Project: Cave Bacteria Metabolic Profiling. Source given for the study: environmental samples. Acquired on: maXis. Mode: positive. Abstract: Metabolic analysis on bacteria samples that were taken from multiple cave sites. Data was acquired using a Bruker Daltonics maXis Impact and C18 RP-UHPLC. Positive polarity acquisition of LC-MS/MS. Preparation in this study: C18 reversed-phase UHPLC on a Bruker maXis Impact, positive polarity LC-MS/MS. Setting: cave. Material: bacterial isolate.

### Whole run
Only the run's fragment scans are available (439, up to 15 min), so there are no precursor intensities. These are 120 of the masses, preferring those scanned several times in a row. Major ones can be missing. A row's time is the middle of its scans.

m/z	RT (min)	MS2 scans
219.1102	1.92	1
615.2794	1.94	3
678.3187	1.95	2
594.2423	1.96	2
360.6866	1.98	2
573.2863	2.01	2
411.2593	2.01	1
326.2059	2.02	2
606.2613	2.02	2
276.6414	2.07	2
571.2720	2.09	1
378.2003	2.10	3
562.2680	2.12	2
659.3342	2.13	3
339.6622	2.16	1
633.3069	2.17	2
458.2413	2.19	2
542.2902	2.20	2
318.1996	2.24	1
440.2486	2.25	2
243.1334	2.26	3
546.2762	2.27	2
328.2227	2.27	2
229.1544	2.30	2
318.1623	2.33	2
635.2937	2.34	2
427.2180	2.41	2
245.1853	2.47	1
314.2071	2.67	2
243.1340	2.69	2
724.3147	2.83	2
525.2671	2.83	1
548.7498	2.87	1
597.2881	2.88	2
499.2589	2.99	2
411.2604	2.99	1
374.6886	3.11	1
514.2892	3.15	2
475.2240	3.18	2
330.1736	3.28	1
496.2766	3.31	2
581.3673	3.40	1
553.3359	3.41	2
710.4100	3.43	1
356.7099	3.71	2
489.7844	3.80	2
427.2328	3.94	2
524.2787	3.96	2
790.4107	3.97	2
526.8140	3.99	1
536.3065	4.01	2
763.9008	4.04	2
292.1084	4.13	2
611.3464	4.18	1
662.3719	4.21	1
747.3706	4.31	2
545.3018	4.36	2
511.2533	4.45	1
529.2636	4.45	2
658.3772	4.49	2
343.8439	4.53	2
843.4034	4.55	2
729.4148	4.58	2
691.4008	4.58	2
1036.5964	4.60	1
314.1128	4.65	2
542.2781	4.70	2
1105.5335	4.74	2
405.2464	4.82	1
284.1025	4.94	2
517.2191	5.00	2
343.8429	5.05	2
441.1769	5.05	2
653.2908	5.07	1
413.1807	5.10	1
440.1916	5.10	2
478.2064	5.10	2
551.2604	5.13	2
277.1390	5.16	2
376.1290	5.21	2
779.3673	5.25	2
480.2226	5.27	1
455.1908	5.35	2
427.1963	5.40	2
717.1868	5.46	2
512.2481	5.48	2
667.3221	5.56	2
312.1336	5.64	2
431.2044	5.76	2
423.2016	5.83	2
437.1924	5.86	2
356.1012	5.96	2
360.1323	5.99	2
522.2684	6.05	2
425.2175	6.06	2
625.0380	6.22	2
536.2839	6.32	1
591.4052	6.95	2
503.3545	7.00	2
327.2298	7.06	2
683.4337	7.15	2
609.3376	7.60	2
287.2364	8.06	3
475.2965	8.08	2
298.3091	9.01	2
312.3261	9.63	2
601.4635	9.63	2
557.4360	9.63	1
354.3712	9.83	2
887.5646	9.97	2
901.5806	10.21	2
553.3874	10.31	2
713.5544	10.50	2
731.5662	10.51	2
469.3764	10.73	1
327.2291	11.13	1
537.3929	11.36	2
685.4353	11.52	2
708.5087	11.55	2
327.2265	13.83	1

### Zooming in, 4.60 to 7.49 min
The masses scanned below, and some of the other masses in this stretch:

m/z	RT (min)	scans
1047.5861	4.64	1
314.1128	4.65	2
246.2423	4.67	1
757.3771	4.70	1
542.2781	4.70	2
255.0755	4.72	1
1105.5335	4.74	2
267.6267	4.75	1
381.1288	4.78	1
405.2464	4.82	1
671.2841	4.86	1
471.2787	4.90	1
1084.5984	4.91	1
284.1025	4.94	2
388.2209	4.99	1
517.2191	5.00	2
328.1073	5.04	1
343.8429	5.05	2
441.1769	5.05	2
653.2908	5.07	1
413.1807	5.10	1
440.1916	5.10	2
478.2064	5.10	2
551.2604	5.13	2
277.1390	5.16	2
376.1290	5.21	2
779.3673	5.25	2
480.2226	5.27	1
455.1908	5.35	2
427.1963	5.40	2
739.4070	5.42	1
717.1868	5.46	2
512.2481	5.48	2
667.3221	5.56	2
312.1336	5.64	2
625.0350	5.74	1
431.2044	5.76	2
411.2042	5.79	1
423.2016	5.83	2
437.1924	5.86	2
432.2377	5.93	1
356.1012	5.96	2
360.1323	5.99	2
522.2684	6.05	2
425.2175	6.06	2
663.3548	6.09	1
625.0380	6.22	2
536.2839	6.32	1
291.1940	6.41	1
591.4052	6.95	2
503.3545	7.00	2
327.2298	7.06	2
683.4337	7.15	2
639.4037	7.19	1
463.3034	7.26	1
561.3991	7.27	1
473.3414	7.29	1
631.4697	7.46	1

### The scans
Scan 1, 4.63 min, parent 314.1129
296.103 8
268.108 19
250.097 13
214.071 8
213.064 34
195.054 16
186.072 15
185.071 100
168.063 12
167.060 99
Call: [M+H]+ of C16H15N3O4; best candidate, uncertain: CC(O)C(NC(=O)c1cc2c(cn1)[nH]c1ccccc12)C(=O)O.
Annotated peaks:
  m/z 296.103 C16H14N3O3+ (H2O lost)
  m/z 268.108 C15H14N3O2+ (CH2O2 lost)
  m/z 250.097 C15H12N3O+ (CH2O2 + H2O lost)
  m/z 213.064 C12H9N2O2+ (C4H7NO2 lost)
  m/z 195.054 C12H7N2O+ (C4H9NO3 lost)
  m/z 185.071 C11H9N2O+ (C5H7NO3 lost)
  m/z 167.060 C11H7N2+ (C5H9NO4 lost)
Candidates for C16H15N3O4 [M+H]+, with the chance of each:
  0.60 CC(O)C(NC(=O)c1cc2c(cn1)[nH]c1ccccc12)C(=O)O
  0.04 CC(O)C(NC(=O)c1nccc2c1[nH]c1ccccc12)C(=O)O (in silico)
  0.36 other

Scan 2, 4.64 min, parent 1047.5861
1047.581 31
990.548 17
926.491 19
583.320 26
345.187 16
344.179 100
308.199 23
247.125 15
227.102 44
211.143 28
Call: Unassigned.

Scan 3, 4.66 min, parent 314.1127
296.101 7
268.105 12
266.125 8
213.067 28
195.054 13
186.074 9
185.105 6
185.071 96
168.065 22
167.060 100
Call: [M+H]+ of C16H15N3O4; best candidate, uncertain: CC(O)C(NC(=O)c1cc2c(cn1)[nH]c1ccccc12)C(=O)O.
Annotated peaks:
  m/z 296.101 C16H14N3O3+ (H2O lost)
  m/z 213.067 C12H9N2O2+ (C4H7NO2 lost)
  m/z 195.054 C12H7N2O+ (C4H9NO3 lost)
  m/z 185.105 C12H13N2+ (C4H3NO4 lost)
  m/z 185.071 C11H9N2O+ (C5H7NO3 lost)
  m/z 167.060 C11H7N2+ (C5H9NO4 lost)
Candidates for C16H15N3O4 [M+H]+, with the chance of each:
  0.59 CC(O)C(NC(=O)c1cc2c(cn1)[nH]c1ccccc12)C(=O)O
  0.04 CC(O)C(NC(=O)c1nccc2c1[nH]c1ccccc12)C(=O)O (in silico)
  0.37 other

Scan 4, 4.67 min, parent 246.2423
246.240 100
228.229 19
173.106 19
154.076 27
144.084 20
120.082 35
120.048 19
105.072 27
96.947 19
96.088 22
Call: Tentative composition C14H32NO2+. A better scan would help confirm this. Much of the strong signal is not assigned to this ion.

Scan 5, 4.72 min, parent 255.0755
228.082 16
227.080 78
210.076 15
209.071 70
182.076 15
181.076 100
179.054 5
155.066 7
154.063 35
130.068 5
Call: Likely formula C14H10N2O3 ([M+H]+, ion C14H11N2O3+). A better scan would help confirm this.
Annotated peaks:
  m/z 227.080 C13H11N2O2+ (CO lost)
  m/z 209.071 C13H9N2O+ (CH2O2 lost)
  m/z 181.076 C12H9N2+ (C2H2O3 lost)

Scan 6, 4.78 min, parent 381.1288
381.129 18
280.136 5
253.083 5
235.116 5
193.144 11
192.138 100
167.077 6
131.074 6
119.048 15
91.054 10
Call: Tentative composition C20H22NaO6+. Another ion of the same compound would help confirm this. Much of the strong signal is not assigned to this ion.

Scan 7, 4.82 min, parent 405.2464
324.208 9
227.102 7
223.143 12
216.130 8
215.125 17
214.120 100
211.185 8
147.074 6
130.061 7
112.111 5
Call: Likely DEET, CCN(CC)C(=O)c1cccc(C)c1 (C12H17NO, [2M+Na]+). Another ion of the same compound would help confirm this.
Annotated peaks:
  m/z 227.102 C13H16NaO2+ (C11H18N2 lost)
  m/z 130.061 C7H9NNa+
  m/z 112.111 C7H14N+

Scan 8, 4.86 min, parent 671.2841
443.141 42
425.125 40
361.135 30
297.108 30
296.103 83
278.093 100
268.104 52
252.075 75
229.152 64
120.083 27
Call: No confident match or formula.

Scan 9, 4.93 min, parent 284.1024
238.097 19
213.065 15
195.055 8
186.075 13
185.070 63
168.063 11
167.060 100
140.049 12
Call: [M+H]+ of C15H13N3O3; best candidate, uncertain: 2-(9H-pyrido[3,4-b]indole-3-carbonylamino)propanoic acid, CC(NC(=O)c1cc2c(cn1)[nH]c1ccccc12)C(=O)O. Likely class: Indoles and derivatives.
Annotated peaks:
  m/z 238.097 C14H12N3O+ (CH2O2 lost)
  m/z 213.065 C12H9N2O2+ (C3H5NO lost)
  m/z 195.055 C12H7N2O+ (C3H7NO2 lost)
  m/z 185.070 C11H9N2O+ (C4H5NO2 lost)
  m/z 167.060 C11H7N2+ (C4H7NO3 lost)
  m/z 140.049 C10H6N+ (C5H8N2O3 lost)
Candidates for C15H13N3O3 [M+H]+, with the chance of each:
  0.51 2-(9H-pyrido[3,4-b]indole-3-carbonylamino)propanoic acid, CC(NC(=O)c1cc2c(cn1)[nH]c1ccccc12)C(=O)O
  0.08 CC(NC(=O)c1nccc2c1[nH]c1ccccc12)C(=O)O (in silico)
  0.41 other

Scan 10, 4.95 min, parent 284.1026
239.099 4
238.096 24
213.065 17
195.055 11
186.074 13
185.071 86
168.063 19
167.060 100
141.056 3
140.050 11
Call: [M+H]+ of C15H13N3O3; best candidate, uncertain: 2-(9H-pyrido[3,4-b]indole-3-carbonylamino)propanoic acid, CC(NC(=O)c1cc2c(cn1)[nH]c1ccccc12)C(=O)O. Likely class: Indoles and derivatives.
Annotated peaks:
  m/z 238.096 C14H12N3O+ (CH2O2 lost)
  m/z 213.065 C12H9N2O2+ (C3H5NO lost)
  m/z 195.055 C12H7N2O+ (C3H7NO2 lost)
  m/z 185.071 C11H9N2O+ (C4H5NO2 lost)
  m/z 167.060 C11H7N2+ (C4H7NO3 lost)
  m/z 140.050 C10H6N+ (C5H8N2O3 lost)
Candidates for C15H13N3O3 [M+H]+, with the chance of each:
  0.51 2-(9H-pyrido[3,4-b]indole-3-carbonylamino)propanoic acid, CC(NC(=O)c1cc2c(cn1)[nH]c1ccccc12)C(=O)O
  0.08 CC(NC(=O)c1nccc2c1[nH]c1ccccc12)C(=O)O (in silico)
  0.41 other

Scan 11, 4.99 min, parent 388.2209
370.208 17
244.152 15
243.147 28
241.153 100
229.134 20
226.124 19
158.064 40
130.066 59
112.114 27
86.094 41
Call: Tentative composition C21H30N3O4+. A better scan would help confirm this.
Annotated peaks:
  m/z 244.152 C12H22NO4+ (C9H8N2 lost)
  m/z 241.153 C12H21N2O3+ (C9H9NO lost)
  m/z 229.134 C14H17N2O+ (C7H13NO3 lost)
  m/z 226.124 C15H16NO+ (C6H14N2O3 lost)
  m/z 130.066 C9H8N+
  m/z 112.114 C7H14N+

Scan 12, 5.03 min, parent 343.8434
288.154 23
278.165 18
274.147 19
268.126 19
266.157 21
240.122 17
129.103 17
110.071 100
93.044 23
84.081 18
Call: Small ions: 84.081 C5H10N+. Often a marker: 84.081 (lysine or pipecolate immonium); isomers are possible.

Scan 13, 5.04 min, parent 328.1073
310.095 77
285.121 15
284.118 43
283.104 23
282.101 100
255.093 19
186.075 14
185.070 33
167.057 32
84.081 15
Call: Likely formula C20H13N3O2 ([M+H]+, ion C20H14N3O2+).
Annotated peaks:
  m/z 310.095 C20H12N3O+ (H2O lost)
  m/z 284.118 C19H14N3+ (CO2 lost)
  m/z 282.101 C19H12N3+ (CH2O2 lost)
  m/z 255.093 C18H11N2+ (C2H3NO2 lost)
  m/z 185.070 C11H9N2O+ (C9H5NO lost)
Candidates for C20H13N3O2 [M+H]+, with the chance of each:
  0.24 Bisindolylmaleimide, O=C1N=C(O)C(c2c[nH]c3ccccc23)=C1c1c[nH]c2ccccc12
  0.06 3-[2-hydroxy-5-(1H-indol-3-yl)-1H-pyrrol-3-yl]indol-2-one, O=C1N=c2ccccc2=C1c1cc(-c2c[nH]c3ccccc23)[nH]c1O
  0.04 1-(1H-indol-3-yl)-9H-pyrido[3,4-b]indole-3-carboxylic acid, O=C(O)c1cc2c([nH]c3ccccc32)c(-c2c[nH]c3ccccc23)n1
  0.66 other

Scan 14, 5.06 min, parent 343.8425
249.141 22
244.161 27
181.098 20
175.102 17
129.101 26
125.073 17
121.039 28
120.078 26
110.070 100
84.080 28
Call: Small ions: 125.073 C6H9N2O+, 84.080 C5H10N+. Often a marker: 84.080 (lysine or pipecolate immonium); isomers are possible.

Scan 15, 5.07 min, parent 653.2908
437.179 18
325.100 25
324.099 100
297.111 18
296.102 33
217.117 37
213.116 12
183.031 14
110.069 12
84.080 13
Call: Small ions: 84.080 C5H10N+.

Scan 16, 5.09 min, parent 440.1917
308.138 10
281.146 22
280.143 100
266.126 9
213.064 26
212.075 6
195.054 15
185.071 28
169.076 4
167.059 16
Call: Likely formula C22H25N5O5 ([M+H]+, ion C22H26N5O5+).
Annotated peaks:
  m/z 266.126 C11H16N5O3+ (C11H10O2 lost)
  m/z 212.075 C7H10N5O3+
  m/z 185.071 C11H9N2O+
  m/z 169.076 C11H9N2+
  m/z 167.059 C11H7N2+
Candidates for C22H25N5O5 [M+H]+, with the chance of each:
  0.18 CC(C)CC(NC(=O)c1cc2c(cn1)[nH]c1ccccc12)C(=O)NC(CC(N)=O)C(=O)O (in silico)
  0.82 other

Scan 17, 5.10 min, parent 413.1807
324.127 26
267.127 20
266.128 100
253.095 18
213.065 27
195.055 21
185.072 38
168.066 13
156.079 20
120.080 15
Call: [M+H]+ of C21H24N4O5; a weak lead is CC(C)C(NC(=O)c1cc2c(cn1)[nH]c1ccccc12)C(=O)NC(C(=O)O)C(C)O or something close to it. A better scan would help confirm this.
Annotated peaks:
  m/z 324.127 C19H18NO4+ (C2H7N3O lost)
  m/z 267.127 C15H15N4O+ (C6H10O4 lost)
  m/z 266.128 C16H16N3O+ (C5H9NO4 lost)
  m/z 213.065 C12H9N2O2+
  m/z 195.055 C12H7N2O+
  m/z 185.072 C11H9N2O+
  m/z 168.066 C8H10NO3+
  m/z 120.080 C8H10N+

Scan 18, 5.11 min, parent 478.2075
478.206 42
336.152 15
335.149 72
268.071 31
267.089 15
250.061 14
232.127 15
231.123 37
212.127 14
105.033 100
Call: Tentative formulas, best first: C25H33KN3O4+ 0.63. If right, neutral C25H33N3O4, [M+K]+. If C25H33KN3O4+: fragments: 267.089 C14H16KN2O+, 212.127 C11H18NO3+, 105.033 C7H5O+.

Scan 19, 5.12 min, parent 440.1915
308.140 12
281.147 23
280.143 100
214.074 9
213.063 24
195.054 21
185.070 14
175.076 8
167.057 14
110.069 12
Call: Likely formula C22H25N5O5 ([M+H]+, ion C22H26N5O5+). A better scan would help confirm this.
Annotated peaks:
  m/z 308.140 C18H18N3O2+ (C4H8N2O3 lost)
  m/z 213.063 C7H9N4O4+
  m/z 195.054 C12H7N2O+
  m/z 185.070 C11H9N2O+
  m/z 175.076 C11H11O2+
  m/z 167.057 C6H7N4O2+
Candidates for C22H25N5O5 [M+H]+, with the chance of each:
  0.13 CC(C)CC(NC(=O)c1cc2c(cn1)[nH]c1ccccc12)C(=O)NC(CC(N)=O)C(=O)O (in silico)
  0.87 other

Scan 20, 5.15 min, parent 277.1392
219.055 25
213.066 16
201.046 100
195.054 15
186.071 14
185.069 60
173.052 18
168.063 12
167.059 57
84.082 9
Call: Tentative composition C14H22NaO4+. Another ion of the same compound would help confirm this. Much of the strong signal is not assigned to this ion.

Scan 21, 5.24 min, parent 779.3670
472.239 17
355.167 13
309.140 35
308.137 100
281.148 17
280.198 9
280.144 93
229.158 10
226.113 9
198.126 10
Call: No confident match or formula.

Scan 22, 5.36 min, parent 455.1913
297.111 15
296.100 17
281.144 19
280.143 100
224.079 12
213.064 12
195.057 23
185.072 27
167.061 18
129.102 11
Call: Tentative formulas, best first: C23H27N4O6+ 0.12.

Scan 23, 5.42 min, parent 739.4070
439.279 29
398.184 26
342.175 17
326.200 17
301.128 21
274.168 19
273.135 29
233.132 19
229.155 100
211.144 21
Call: Tentative composition C37H55N8O8+. A better scan would help confirm this.
Annotated peaks:
  m/z 233.132 C18H17+
  m/z 229.155 C11H21N2O3+
  m/z 211.144 C11H19N2O2+

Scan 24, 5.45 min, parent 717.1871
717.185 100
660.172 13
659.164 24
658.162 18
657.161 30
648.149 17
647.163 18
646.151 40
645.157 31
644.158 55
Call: Losses from the precursor: C2H4O2 to 657.161.

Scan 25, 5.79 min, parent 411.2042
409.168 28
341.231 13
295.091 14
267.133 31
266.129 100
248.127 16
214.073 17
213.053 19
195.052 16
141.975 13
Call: [M+H]+ of C22H26N4O4; a weak lead is CC(C)C(NC(=O)C(NC(=O)c1cc2c(cn1)[nH]c1ccccc12)C(C)C)C(=O)O or something close to it. Likely class: Carboxylic acids and derivatives. A better scan would help confirm this.
Annotated peaks:
  m/z 266.129 C16H16N3O+ (C6H11NO3 lost)
  m/z 248.127 C14H18NO3+ (C8H9N3O lost)
  m/z 195.052 C7H7N4O3+

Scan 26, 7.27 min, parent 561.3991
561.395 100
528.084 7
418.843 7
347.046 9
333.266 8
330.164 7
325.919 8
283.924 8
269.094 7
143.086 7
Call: Tentative composition C28H58NaO9+. Another ion of the same compound would help confirm this.

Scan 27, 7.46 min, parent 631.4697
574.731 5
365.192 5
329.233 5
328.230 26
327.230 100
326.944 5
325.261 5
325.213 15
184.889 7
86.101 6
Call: Tentative composition C40H64NaO4+. A better scan would help confirm this.

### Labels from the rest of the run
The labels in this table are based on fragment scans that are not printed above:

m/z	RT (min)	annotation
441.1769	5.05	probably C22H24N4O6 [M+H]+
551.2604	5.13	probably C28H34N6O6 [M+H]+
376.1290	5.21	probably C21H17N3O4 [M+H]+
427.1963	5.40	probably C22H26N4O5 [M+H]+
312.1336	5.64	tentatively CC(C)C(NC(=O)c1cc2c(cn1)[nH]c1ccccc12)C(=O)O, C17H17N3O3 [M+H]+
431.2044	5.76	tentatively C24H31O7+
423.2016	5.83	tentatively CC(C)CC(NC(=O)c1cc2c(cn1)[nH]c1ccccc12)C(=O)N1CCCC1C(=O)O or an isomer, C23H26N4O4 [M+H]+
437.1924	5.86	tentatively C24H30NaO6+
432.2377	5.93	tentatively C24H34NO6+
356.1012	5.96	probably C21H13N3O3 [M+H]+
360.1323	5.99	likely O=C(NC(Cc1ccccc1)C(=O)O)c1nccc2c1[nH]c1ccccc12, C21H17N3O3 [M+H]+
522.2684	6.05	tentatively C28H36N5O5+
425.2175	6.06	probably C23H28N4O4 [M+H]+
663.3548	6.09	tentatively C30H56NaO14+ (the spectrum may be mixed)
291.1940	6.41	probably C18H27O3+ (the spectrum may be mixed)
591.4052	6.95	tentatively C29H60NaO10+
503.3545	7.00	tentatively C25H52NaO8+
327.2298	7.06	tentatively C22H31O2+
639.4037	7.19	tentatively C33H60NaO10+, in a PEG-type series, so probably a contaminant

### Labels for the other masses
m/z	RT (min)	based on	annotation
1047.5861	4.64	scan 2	not assigned
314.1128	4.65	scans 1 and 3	tentatively CC(O)C(NC(=O)c1cc2c(cn1)[nH]c1ccccc12)C(=O)O, C16H15N3O4 [M+H]+
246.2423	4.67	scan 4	tentatively C14H32NO2+ (the spectrum may be mixed)
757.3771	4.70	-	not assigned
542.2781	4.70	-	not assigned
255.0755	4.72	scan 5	probably C14H10N2O3 [M+H]+
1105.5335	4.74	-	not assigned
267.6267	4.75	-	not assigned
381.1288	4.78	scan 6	tentatively C20H22NaO6+ (the spectrum may be mixed)
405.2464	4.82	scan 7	likely DEET, C12H17NO [2M+Na]+
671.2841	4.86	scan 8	not assigned
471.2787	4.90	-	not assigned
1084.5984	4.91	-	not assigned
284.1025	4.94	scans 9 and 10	tentatively 2-(9H-pyrido[3,4-b]indole-3-carbonylamino)propanoic acid, C15H13N3O3 [M+H]+
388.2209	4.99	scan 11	tentatively C21H30N3O4+
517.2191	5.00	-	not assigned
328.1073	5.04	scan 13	probably C20H13N3O2 [M+H]+
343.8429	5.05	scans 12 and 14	not assigned
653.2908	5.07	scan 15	not assigned
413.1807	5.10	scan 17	tentatively CC(C)C(NC(=O)c1cc2c(cn1)[nH]c1ccccc12)C(=O)NC(C(=O)O)C(C)O or an isomer, C21H24N4O5 [M+H]+
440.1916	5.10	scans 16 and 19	probably C22H25N5O5 [M+H]+
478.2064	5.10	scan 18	not assigned
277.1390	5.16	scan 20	tentatively C14H22NaO4+ (the spectrum may be mixed)
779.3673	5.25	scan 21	not assigned
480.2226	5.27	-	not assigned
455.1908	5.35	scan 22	not assigned
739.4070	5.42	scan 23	tentatively C37H55N8O8+
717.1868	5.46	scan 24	not assigned
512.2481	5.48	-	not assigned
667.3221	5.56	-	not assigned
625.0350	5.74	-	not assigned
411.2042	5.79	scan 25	tentatively CC(C)C(NC(=O)C(NC(=O)c1cc2c(cn1)[nH]c1ccccc12)C(C)C)C(=O)O or an isomer, C22H26N4O4 [M+H]+
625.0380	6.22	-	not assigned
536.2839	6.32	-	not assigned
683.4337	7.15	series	probably a PEG-type polymer or detergent, in a series with steps of C2H4O
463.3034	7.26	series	probably a PEG-type polymer or detergent, in a series with steps of C2H4O
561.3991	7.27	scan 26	tentatively C28H58NaO9+
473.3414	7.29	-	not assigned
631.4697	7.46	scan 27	tentatively C40H64NaO4+